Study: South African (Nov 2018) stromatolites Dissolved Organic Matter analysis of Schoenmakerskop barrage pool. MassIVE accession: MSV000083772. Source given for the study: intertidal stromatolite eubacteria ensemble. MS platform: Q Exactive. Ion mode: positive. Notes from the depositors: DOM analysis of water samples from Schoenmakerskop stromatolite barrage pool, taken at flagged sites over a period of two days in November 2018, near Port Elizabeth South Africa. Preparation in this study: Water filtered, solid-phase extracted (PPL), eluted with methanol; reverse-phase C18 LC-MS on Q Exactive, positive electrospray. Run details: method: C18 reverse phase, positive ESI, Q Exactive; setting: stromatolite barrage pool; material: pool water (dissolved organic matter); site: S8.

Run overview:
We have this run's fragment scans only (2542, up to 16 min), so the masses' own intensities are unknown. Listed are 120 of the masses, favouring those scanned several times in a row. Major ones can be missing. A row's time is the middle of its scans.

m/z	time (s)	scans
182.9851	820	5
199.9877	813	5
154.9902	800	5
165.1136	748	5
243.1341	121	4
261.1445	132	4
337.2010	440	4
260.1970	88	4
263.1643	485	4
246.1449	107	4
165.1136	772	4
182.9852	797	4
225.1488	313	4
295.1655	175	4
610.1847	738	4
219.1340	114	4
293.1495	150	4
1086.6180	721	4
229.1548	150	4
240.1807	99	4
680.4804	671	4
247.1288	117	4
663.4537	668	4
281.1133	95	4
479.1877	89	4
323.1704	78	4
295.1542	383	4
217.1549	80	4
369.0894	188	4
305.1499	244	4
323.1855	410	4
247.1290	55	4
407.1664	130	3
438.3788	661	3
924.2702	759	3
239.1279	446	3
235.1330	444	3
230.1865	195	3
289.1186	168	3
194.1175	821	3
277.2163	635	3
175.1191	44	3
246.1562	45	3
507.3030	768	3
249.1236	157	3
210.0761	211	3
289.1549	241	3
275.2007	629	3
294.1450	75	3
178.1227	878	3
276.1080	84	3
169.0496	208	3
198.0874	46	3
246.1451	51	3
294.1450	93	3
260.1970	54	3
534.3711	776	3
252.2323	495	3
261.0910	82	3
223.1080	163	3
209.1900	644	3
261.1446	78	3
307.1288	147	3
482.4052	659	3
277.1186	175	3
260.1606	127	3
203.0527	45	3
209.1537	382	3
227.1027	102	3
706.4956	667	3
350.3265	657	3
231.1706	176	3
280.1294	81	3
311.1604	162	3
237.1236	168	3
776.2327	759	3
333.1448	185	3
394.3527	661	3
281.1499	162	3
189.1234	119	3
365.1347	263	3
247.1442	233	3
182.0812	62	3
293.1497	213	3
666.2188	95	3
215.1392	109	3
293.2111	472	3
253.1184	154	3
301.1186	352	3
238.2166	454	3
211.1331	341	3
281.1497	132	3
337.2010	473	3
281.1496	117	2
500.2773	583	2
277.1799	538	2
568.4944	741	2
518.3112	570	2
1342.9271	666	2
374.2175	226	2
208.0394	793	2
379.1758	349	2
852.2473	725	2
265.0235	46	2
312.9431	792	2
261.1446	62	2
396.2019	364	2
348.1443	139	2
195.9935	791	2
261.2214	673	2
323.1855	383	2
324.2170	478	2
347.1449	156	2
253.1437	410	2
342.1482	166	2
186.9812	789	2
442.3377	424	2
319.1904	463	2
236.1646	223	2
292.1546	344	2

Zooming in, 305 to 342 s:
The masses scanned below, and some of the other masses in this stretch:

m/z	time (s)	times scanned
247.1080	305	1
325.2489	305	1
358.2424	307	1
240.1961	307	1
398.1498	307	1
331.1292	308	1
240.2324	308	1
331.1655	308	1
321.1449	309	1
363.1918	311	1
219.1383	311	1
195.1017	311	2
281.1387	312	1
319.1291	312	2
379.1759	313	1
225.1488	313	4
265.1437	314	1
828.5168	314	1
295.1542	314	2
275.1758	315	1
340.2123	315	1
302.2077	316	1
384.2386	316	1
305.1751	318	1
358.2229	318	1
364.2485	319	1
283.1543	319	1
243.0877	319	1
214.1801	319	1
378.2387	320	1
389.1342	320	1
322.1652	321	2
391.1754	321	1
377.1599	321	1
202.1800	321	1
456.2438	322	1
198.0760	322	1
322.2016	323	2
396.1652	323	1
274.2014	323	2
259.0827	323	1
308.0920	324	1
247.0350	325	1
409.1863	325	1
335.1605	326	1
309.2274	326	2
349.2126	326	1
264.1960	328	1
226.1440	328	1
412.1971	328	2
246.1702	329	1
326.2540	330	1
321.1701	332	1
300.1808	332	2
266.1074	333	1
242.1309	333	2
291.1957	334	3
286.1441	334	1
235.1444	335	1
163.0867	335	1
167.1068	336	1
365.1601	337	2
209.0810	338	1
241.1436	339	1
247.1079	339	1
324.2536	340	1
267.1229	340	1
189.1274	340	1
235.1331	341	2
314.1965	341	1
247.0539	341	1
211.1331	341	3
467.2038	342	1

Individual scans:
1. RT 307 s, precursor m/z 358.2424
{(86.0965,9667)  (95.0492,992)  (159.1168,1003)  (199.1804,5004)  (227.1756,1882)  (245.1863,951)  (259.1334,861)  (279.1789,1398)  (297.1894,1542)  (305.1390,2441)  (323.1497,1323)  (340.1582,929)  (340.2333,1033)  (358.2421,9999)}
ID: Best ion formula, uncertain: C18H33N2O5+. The selected precursor is its M+1 isotope peak. (p = 0.59)

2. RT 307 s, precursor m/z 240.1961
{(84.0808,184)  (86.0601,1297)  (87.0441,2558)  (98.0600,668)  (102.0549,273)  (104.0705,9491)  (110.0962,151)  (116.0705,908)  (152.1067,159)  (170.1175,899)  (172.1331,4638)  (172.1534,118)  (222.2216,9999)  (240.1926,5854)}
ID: Mass differences fit C5H8 to 172.1331. Low-mass fragments fit 172.1331 C9H18NO2+, 170.1175 C9H16NO2+, 116.0705 C5H10NO2+, 104.0705 C4H10NO2+, 98.0600 C5H8NO+, 87.0441 C4H7O2+, 86.0601 C4H8NO+.

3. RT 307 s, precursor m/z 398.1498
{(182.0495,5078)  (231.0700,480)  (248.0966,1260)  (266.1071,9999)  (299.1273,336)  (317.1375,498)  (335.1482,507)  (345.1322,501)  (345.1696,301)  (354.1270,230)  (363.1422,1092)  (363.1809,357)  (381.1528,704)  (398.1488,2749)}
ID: Tentatively 2-Methylthioribosyl-trans-zeatin, CSc1nc(NCC=C(C)CO)c2ncn(C3OC(CO)C(O)C3O)c2n1 or a related isomer (C16H23N5O5S, [M+H]+). (p = 0.51).
Ranked candidates for C16H23N5O5S [M+H]+: 2-Methylthioribosyl-trans-zeatin, CSc1nc(NCC=C(C)CO)c2ncn(C3OC(CO)C(O)C3O)c2n1, p=0.27 | something else, p=0.73
Peak assignments: m/z 182.0495 C6H8N5S+ | m/z 231.0700 C11H11N4S+ (loss of C5H13NO5) | m/z 248.0966 C11H14N5S+ (loss of C5H10O5) | m/z 266.1071 C11H16N5OS+ (loss of C5H8O4) | m/z 398.1488 C16H24N5O5S+ precursor

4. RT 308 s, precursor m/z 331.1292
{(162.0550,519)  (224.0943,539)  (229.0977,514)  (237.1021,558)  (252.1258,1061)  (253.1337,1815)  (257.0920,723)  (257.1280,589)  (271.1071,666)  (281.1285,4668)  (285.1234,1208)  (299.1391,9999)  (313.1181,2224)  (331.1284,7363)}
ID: Composition C17H19N2O5+; not identified further. A better scan would help confirm this.

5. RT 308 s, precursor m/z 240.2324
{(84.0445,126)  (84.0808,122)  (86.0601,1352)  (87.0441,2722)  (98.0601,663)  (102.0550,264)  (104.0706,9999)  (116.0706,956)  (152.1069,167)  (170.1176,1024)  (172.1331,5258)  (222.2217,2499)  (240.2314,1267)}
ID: Best ion formula, uncertain: C15H30NO+. Some main peaks are unassigned, so the spectrum may be mixed.

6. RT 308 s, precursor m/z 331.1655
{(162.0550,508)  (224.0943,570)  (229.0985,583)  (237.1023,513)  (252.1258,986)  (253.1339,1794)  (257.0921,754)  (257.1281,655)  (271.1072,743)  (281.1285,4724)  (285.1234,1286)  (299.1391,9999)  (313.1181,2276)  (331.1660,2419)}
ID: Ion C18H23N2O4+, likely [M+H]+ of C18H22N2O4; structure open. (p = 0.77).
Peak assignments: m/z 162.0550 C9H8NO2+ (loss of C9H15NO2) | m/z 237.1023 C15H13N2O+ | m/z 253.1339 C16H17N2O+ (loss of C2H6O3) | m/z 257.0921 C14H13N2O3+ (loss of C4H10O) | m/z 257.1281 C15H17N2O2+ (loss of C3H6O2) | m/z 271.1072 C15H15N2O3+ (loss of C3H8O) | m/z 281.1285 C17H17N2O2+ | m/z 285.1234 C16H17N2O3+ (loss of C2H6O) | m/z 299.1391 C17H19N2O3+ (loss of CH4O) | m/z 331.1660 C18H23N2O4+ precursor

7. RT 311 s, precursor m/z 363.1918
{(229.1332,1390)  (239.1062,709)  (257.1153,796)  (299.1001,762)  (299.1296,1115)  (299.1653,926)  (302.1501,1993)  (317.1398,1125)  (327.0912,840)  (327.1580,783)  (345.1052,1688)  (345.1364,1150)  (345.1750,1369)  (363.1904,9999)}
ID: No confident match or formula.

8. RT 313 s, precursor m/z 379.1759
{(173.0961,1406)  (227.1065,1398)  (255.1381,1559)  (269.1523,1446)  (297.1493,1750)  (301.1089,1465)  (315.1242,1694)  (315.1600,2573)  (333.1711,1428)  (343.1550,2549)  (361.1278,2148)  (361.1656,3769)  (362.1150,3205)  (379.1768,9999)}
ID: Ion C20H27O7+, likely [M+H]+ of C20H26O7; structure open. (p = 0.95).
Peak assignments: m/z 173.0961 C12H13O+ | m/z 227.1065 C15H15O2+ (loss of C5H12O5) | m/z 255.1381 C17H19O2+ (loss of C3H8O5) | m/z 297.1493 C19H21O3+ | m/z 343.1550 C20H23O5+ (loss of 2 H2O) | m/z 379.1768 C20H27O7+ precursor

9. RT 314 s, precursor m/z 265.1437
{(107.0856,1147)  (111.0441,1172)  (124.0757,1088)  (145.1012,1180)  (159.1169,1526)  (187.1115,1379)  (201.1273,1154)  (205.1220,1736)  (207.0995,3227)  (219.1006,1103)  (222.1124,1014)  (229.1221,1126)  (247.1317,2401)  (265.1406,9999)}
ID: Mass differences fit 2 H2O to 229.1221, C2H6O to 219.1006, C2H4O2 to 205.1220, CH2O2 + H2O to 201.1273. Low-mass fragments fit 159.1169 C12H15+, 145.1012 C11H13+, 111.0441 C6H7O2+, 107.0856 C8H11+.

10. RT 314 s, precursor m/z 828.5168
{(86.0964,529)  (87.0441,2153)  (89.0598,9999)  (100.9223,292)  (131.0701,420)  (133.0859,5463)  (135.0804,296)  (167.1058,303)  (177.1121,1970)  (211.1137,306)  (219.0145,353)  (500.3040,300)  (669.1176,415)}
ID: [M+NH4]+ of C36H74O19; best candidate, uncertain: OCCOCCOCCOCCOCCOCCOCCOCCOCCOCCOCCOCCOCCOCCOCCOCCOCCOCCO. (p = 0.69).
Ranked candidates for C36H74O19 [M+NH4]+: OCCOCCOCCOCCOCCOCCOCCOCCOCCOCCOCCOCCOCCOCCOCCOCCOCCOCCO, p=0.69 | something else, p=0.31
Peak assignments: m/z 87.0441 C4H7O2+ | m/z 89.0598 C4H9O2+ | m/z 131.0701 C6H11O3+ | m/z 177.1121 C8H17O4+

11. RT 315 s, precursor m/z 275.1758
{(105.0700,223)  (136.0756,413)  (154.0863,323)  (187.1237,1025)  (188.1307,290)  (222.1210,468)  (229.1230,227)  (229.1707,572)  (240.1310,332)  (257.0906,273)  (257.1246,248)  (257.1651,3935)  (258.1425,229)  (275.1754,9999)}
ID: Ion C16H23N2O2+, likely [M+H]+ of C16H22N2O2; structure open. (p = 0.85).
Ranked candidates for C16H22N2O2 [M+H]+: CC(C)(Cc1nc2ccc(C(C)(C)C)cc2[nH]1)C(=O)O, p=0.28 | CC(C)c1ccc2c(c1)nc(CC(C)(C)C(=O)O)n2C, p=0.03 | something else, p=0.69
Peak assignments: m/z 105.0700 C8H9+ (loss of C8H14N2O2) | m/z 136.0756 C8H10NO+ (loss of C8H13NO) | m/z 154.0863 C8H12NO2+ (loss of C8H11N) | m/z 187.1237 C12H15N2+ (loss of C4H8O2) | m/z 229.1230 C15H17O2+ (loss of CH6N2) | m/z 229.1707 C15H21N2+ (loss of CH2O2) | m/z 257.1651 C16H21N2O+ (loss of H2O) | m/z 275.1754 C16H23N2O2+ precursor

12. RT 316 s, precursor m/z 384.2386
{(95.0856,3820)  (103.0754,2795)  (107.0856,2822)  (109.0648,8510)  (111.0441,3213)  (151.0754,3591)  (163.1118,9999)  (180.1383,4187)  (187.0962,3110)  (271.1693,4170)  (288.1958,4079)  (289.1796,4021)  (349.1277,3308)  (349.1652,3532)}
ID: Best ion formula, uncertain: C20H34NO6+. (p = 0.87).
Peak assignments: m/z 95.0856 C7H11+ | m/z 103.0754 C5H11O2+ | m/z 107.0856 C8H11+ | m/z 109.0648 C7H9O+ | m/z 111.0441 C6H7O2+ | m/z 151.0754 C9H11O2+ | m/z 163.1118 C11H15O+ | m/z 180.1383 C11H18NO+ | m/z 187.0962 C9H15O4+ (loss of C11H19NO2) | m/z 271.1693 C18H23O2+ | m/z 288.1958 C18H26NO2+ | m/z 289.1796 C18H25O3+

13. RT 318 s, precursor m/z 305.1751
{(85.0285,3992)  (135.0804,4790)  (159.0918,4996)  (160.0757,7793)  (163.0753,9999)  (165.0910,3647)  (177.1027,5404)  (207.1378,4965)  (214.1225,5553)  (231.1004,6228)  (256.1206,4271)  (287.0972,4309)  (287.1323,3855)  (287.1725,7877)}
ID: Low-mass fragments fit 165.0910 C10H13O2+, 159.0918 C10H11N2+, 135.0804 C9H11O+, 85.0285 C4H5O2+. Commonly read as 159.0918 (tryptophan immonium), though other structures fit.

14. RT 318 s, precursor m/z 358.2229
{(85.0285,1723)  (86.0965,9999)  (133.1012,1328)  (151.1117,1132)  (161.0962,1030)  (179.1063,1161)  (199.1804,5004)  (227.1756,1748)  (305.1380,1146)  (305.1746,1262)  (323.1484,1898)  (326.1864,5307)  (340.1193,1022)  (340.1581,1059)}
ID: Best ion formula, uncertain: C18H32NO6+. A better scan would help confirm this. (p = 0.77).
Peak assignments: m/z 85.0285 C4H5O2+ | m/z 151.1117 C10H15O+ | m/z 161.0962 C11H13O+ | m/z 179.1063 C11H15O2+ (loss of C7H17NO4) | m/z 305.1746 C18H25O4+ (loss of 2 H2O + NH3)

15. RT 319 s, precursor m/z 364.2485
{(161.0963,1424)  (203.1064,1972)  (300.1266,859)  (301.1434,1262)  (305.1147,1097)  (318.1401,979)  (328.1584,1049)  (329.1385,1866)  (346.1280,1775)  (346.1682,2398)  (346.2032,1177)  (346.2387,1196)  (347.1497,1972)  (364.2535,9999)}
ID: Mass differences fit H2O to 346.2387.

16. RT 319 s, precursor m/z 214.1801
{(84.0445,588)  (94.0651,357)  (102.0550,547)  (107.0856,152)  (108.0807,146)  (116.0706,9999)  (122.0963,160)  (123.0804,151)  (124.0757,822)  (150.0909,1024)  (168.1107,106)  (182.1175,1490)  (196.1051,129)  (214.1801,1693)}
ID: [M+H]+ of C12H23NO2; best candidate, uncertain: 1-heptan-2-ylpyrrolidine-2-carboxylic acid, CCCCCC(C)N1CCCC1C(=O)O. (p = 0.56).
Ranked candidates for C12H23NO2 [M+H]+: 1-heptan-2-ylpyrrolidine-2-carboxylic acid, CCCCCC(C)N1CCCC1C(=O)O, p=0.56 | something else, p=0.44
Peak assignments: m/z 84.0445 C4H6NO+ (loss of C8H18O) | m/z 102.0550 C4H8NO2+ (loss of C8H16) | m/z 116.0706 C5H10NO2+ (loss of C7H14) | m/z 214.1801 C12H24NO2+ precursor

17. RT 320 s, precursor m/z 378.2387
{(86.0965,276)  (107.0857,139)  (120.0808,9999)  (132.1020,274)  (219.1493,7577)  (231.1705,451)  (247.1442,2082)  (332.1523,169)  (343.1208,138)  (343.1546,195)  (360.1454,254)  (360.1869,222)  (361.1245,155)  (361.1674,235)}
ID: Tentatively Phe-Leu-Val, CC(C)CC(NC(=O)C(N)Cc1ccccc1)C(=O)NC(C(=O)O)C(C)C or a related isomer (C20H31N3O4, [M+H]+). (p = 0.52).
Peak assignments: m/z 120.0808 C8H10N+ | m/z 219.1493 C13H19N2O+ (loss of C7H13NO3) | m/z 231.1705 C11H23N2O3+ (loss of C9H9NO) | m/z 247.1442 C14H19N2O2+ (loss of C6H13NO2)

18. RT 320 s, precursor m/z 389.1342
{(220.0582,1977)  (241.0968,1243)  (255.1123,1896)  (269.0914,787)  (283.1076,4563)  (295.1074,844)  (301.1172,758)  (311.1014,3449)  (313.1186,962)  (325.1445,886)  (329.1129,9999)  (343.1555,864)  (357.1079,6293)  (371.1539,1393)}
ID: Best ion formula, uncertain: C19H21N2O7+. (p = 0.61).
Peak assignments: m/z 241.0968 C14H13N2O2+ (loss of C5H8O5) | m/z 255.1123 C15H15N2O2+ (loss of C4H6O5) | m/z 269.0914 C15H13N2O3+ (loss of C4H8O4) | m/z 283.1076 C16H15N2O3+ (loss of C3H6O4) | m/z 295.1074 C17H15N2O3+ (loss of C2H6O4) | m/z 301.1172 C16H17N2O4+ (loss of C3H4O3) | m/z 313.1186 C17H17N2O4+ (loss of C2H4O3) | m/z 329.1129 C17H17N2O5+ (loss of C2H4O2) | m/z 357.1079 C18H17N2O6+ (loss of CH4O)

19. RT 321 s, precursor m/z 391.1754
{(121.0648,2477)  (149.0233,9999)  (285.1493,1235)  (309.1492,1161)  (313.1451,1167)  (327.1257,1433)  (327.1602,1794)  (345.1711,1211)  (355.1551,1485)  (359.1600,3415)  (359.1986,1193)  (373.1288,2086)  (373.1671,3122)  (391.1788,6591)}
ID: Mass differences fit 2 H2O to 355.1551, CH2O2 + H2O to 327.1602. Low-mass fragments fit 121.0648 C8H9O+.

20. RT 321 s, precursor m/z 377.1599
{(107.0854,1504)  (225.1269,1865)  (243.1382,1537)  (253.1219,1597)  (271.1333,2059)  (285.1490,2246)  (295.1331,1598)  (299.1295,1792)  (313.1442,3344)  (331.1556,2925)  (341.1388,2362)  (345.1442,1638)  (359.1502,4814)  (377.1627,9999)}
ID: Mass differences fit H2O to 359.1502, 2 H2O to 341.1388, CH2O2 + H2O to 313.1442. Low-mass fragments fit 107.0854 C8H11+.

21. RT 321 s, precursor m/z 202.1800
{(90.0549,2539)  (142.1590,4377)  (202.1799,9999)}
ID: Ion C11H24NO2+, likely [M+H]+ of C11H23NO2; structure open. (p = 0.97).
Peak assignments: m/z 90.0549 C3H8NO2+ (loss of C8H16) | m/z 142.1590 C9H20N+ (loss of C2H4O2) | m/z 202.1799 C11H24NO2+ precursor

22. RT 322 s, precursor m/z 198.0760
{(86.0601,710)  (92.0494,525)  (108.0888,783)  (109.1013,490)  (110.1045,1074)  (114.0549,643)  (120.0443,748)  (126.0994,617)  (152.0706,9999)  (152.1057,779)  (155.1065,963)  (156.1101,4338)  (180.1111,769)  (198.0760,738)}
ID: Ion C9H12NO4+, likely [M+H]+ of C9H11NO4; structure open. (p = 0.81).
Peak assignments: m/z 86.0601 C4H8NO+ (loss of C5H4O3) | m/z 92.0494 C6H6N+ (loss of C3H6O4) | m/z 114.0549 C5H8NO2+ (loss of C4H4O2) | m/z 120.0443 C7H6NO+ (loss of C2H6O3) | m/z 152.0706 C8H10NO2+ (loss of CH2O2) | m/z 198.0760 C9H12NO4+ precursor

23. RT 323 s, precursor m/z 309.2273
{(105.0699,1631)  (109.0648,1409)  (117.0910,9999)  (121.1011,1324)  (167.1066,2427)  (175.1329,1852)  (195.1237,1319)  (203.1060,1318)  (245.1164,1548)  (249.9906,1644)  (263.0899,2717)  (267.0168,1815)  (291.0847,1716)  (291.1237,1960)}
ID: Best ion formula, uncertain: C15H33O6+. (p = 0.60).
Ranked candidates for C15H32O6 [M+H]+: PPG (5), CC(O)COC(C)COC(C)COC(C)COC(C)CO, p=0.10 | something else, p=0.90
Peak assignments: m/z 105.0699 C8H9+ | m/z 109.0648 C7H9O+ | m/z 117.0910 C6H13O2+ (loss of C9H20O4) | m/z 167.1066 C10H15O2+ | m/z 175.1329 C9H19O3+ (loss of C6H14O3)

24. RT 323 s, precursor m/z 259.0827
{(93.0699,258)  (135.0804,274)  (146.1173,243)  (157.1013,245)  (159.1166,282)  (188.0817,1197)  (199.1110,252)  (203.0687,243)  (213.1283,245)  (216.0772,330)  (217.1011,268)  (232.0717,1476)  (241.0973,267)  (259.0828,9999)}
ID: Best ion formula, uncertain: C12H11N4O3+.

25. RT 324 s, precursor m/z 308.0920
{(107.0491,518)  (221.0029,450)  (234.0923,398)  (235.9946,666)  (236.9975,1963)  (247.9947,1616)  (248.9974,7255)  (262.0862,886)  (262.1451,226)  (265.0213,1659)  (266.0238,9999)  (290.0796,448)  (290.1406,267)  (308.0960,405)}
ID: Composition C18H14NO4+; not identified further. A better scan would help confirm this. Some main peaks are unassigned, so the spectrum may be mixed.

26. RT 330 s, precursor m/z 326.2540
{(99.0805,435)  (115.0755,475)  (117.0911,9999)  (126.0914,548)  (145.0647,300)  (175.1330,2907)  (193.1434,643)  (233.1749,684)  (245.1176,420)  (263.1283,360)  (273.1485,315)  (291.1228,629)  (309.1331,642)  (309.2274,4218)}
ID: Tentatively PPG (5), CC(O)COC(C)COC(C)COC(C)COC(C)CO or a related isomer (C15H32O6, [M+NH4]+). (p = 0.55).
Ranked candidates for C15H32O6 [M+NH4]+: PPG (5), CC(O)COC(C)COC(C)COC(C)COC(C)CO, p=0.32 | OCCCOCCCOCCCOCCCOCCCO, p=0.22 | CC(O)COCC(C)OCC(C)OCC(C)OCC(C)O (in silico), p=0.06 | CC(O)COC(C)COCC(C)OCC(C)OCC(C)O, p=0.04 | CC(O)COCC(C)OC(C)COCC(C)OC(C)CO, p=0.03 | something else, p=0.33
Peak assignments: m/z 99.0805 C6H11O+ | m/z 115.0755 C6H11O2+ | m/z 117.0911 C6H13O2+ | m/z 175.1330 C9H19O3+ | m/z 193.1434 C9H21O4+ (loss of C6H15NO2) | m/z 233.1749 C12H25O4+ | m/z 309.2274 C15H33O6+ (loss of NH3)

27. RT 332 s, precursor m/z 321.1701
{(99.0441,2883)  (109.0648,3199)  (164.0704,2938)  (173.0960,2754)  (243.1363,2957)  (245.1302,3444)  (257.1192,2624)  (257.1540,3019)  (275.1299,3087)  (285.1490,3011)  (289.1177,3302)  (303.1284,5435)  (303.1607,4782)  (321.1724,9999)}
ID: Best ion formula, uncertain: C18H25O5+. (p = 0.61).
Ranked candidates for C18H24O5 [M+H]+: CC(=O)OC1C=C(C)CCC2OC2(C)CC2OC(=O)C3(CC3)C12, p=0.20 | something else, p=0.80
Peak assignments: m/z 99.0441 C5H7O2+ | m/z 109.0648 C7H9O+ | m/z 173.0960 C12H13O+ (loss of C6H12O4) | m/z 257.1540 C17H21O2+ (loss of CH2O2 + H2O) | m/z 285.1490 C18H21O3+ (loss of 2 H2O) | m/z 321.1724 C18H25O5+ precursor

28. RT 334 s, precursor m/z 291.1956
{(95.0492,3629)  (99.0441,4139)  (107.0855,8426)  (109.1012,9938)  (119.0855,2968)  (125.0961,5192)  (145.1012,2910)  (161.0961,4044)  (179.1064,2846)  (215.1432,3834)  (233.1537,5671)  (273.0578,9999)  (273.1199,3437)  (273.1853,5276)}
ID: Mass differences fit H2O to 273.1853. Low-mass fragments fit 145.1012 C11H13+, 125.0961 C8H13O+, 119.0855 C9H11+, 109.1012 C8H13+, 107.0855 C8H11+, 99.0441 C5H7O2+, 95.0492 C6H7O+.

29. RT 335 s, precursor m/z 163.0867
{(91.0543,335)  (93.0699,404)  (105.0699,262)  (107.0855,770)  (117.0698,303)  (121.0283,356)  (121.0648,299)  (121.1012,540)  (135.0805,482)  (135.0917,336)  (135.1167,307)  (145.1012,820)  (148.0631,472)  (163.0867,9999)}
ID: Ion C9H11N2O+, likely [M+H]+ of C9H10N2O; structure open. (p = 0.75).
Peak assignments: m/z 91.0543 C7H7+ (loss of C2H4N2O) | m/z 93.0699 C7H9+ (loss of C2H2N2O) | m/z 105.0699 C8H9+ (loss of CH2N2O) | m/z 107.0855 C8H11+ (loss of CN2O) | m/z 121.0648 C8H9O+ (loss of CH2N2) | m/z 135.0917 C8H11N2+ (loss of CO) | m/z 148.0631 C8H8N2O+• | m/z 163.0867 C9H11N2O+ precursor

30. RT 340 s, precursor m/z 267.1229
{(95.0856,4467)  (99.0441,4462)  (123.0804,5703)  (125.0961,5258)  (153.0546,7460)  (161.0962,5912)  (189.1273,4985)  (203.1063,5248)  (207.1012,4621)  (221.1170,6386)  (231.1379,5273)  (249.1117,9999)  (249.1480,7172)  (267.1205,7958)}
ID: Mass differences fit H2O to 249.1117, CH2O2 to 221.1170, C2H4O2 to 207.1012, CH2O2 + H2O to 203.1063. Low-mass fragments fit 153.0546 C8H9O3+, 125.0961 C8H13O+, 123.0804 C8H11O+, 99.0441 C5H7O2+, 95.0856 C7H11+.

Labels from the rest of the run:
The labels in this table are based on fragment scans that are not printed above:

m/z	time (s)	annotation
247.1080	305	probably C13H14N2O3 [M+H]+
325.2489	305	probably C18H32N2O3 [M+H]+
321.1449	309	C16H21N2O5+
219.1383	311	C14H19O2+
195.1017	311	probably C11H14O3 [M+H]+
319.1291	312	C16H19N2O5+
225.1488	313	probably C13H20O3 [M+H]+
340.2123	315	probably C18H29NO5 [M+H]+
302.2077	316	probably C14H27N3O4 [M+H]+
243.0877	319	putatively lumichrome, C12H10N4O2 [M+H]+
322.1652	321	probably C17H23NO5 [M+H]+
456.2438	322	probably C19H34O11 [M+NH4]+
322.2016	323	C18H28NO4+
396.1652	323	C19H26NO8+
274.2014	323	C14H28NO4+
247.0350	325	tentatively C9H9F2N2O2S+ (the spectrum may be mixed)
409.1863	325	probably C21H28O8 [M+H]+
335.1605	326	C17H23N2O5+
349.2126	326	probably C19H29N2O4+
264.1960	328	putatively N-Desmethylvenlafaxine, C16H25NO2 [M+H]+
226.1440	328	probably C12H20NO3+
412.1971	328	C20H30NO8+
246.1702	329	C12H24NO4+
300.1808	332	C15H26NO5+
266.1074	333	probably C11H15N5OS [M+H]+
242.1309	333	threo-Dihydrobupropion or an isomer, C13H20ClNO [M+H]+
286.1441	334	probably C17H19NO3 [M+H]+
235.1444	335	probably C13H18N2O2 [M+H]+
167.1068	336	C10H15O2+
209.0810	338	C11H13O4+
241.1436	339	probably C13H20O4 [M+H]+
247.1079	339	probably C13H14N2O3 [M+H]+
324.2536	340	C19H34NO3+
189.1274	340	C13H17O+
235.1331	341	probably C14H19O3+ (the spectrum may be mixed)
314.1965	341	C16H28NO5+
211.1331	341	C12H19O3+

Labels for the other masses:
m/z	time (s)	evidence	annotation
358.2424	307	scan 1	perhaps an isotope peak of C18H33N2O5+
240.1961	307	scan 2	no label
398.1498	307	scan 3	tentatively 2-Methylthioribosyl-trans-zeatin or an isomer, C16H23N5O5S [M+H]+
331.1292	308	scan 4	probably C17H19N2O5+
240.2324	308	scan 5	tentatively C15H30NO+ (the spectrum may be mixed)
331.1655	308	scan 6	probably C18H22N2O4 [M+H]+
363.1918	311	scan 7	no label
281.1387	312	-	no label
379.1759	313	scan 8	probably C20H26O7 [M+H]+
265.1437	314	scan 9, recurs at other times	no label (perhaps background, or a peak's tail)
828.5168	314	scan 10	tentatively OCCOCCOCCOCCOCCOCCOCCOCCOCCOCCOCCOCCOCCOCCOCCOCCOCCOCCO, C36H74O19 [M+NH4]+, usually a lab contaminant
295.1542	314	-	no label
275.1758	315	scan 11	probably C16H22N2O2 [M+H]+
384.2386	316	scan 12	tentatively C20H34NO6+
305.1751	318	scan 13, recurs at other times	no label (perhaps background, or a peak's tail)
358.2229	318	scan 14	tentatively C18H32NO6+
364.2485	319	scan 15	no label
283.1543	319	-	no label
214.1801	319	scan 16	tentatively 1-heptan-2-ylpyrrolidine-2-carboxylic acid, C12H23NO2 [M+H]+
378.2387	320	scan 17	tentatively Phe-Leu-Val or an isomer, C20H31N3O4 [M+H]+
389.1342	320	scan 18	tentatively C19H21N2O7+
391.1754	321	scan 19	no label
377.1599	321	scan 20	no label
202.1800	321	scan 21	probably C11H23NO2 [M+H]+
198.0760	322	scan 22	probably C9H11NO4 [M+H]+
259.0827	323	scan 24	tentatively C12H11N4O3+
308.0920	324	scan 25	probably C18H14NO4+ (the spectrum may be mixed)
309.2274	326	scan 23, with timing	probably [M+H]+ of the molecule that gives 326.2540 (tentatively PPG (5) or an isomer), usually a lab contaminant
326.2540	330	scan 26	tentatively PPG (5) or an isomer, C15H32O6 [M+NH4]+, usually a lab contaminant
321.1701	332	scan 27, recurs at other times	tentatively C18H25O5+ (perhaps background, or a peak's tail)
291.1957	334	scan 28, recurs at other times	no label (perhaps background, or a peak's tail)
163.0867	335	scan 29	probably C9H10N2O [M+H]+
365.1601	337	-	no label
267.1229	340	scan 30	no label
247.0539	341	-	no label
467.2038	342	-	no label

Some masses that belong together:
- At 330 s, 2 masses probably come from one molecule, tentatively PPG (5) or an isomer (C15H32O6), usually a lab contaminant: 326.2540 [M+NH4]+ and 309.2274 [M+H]+.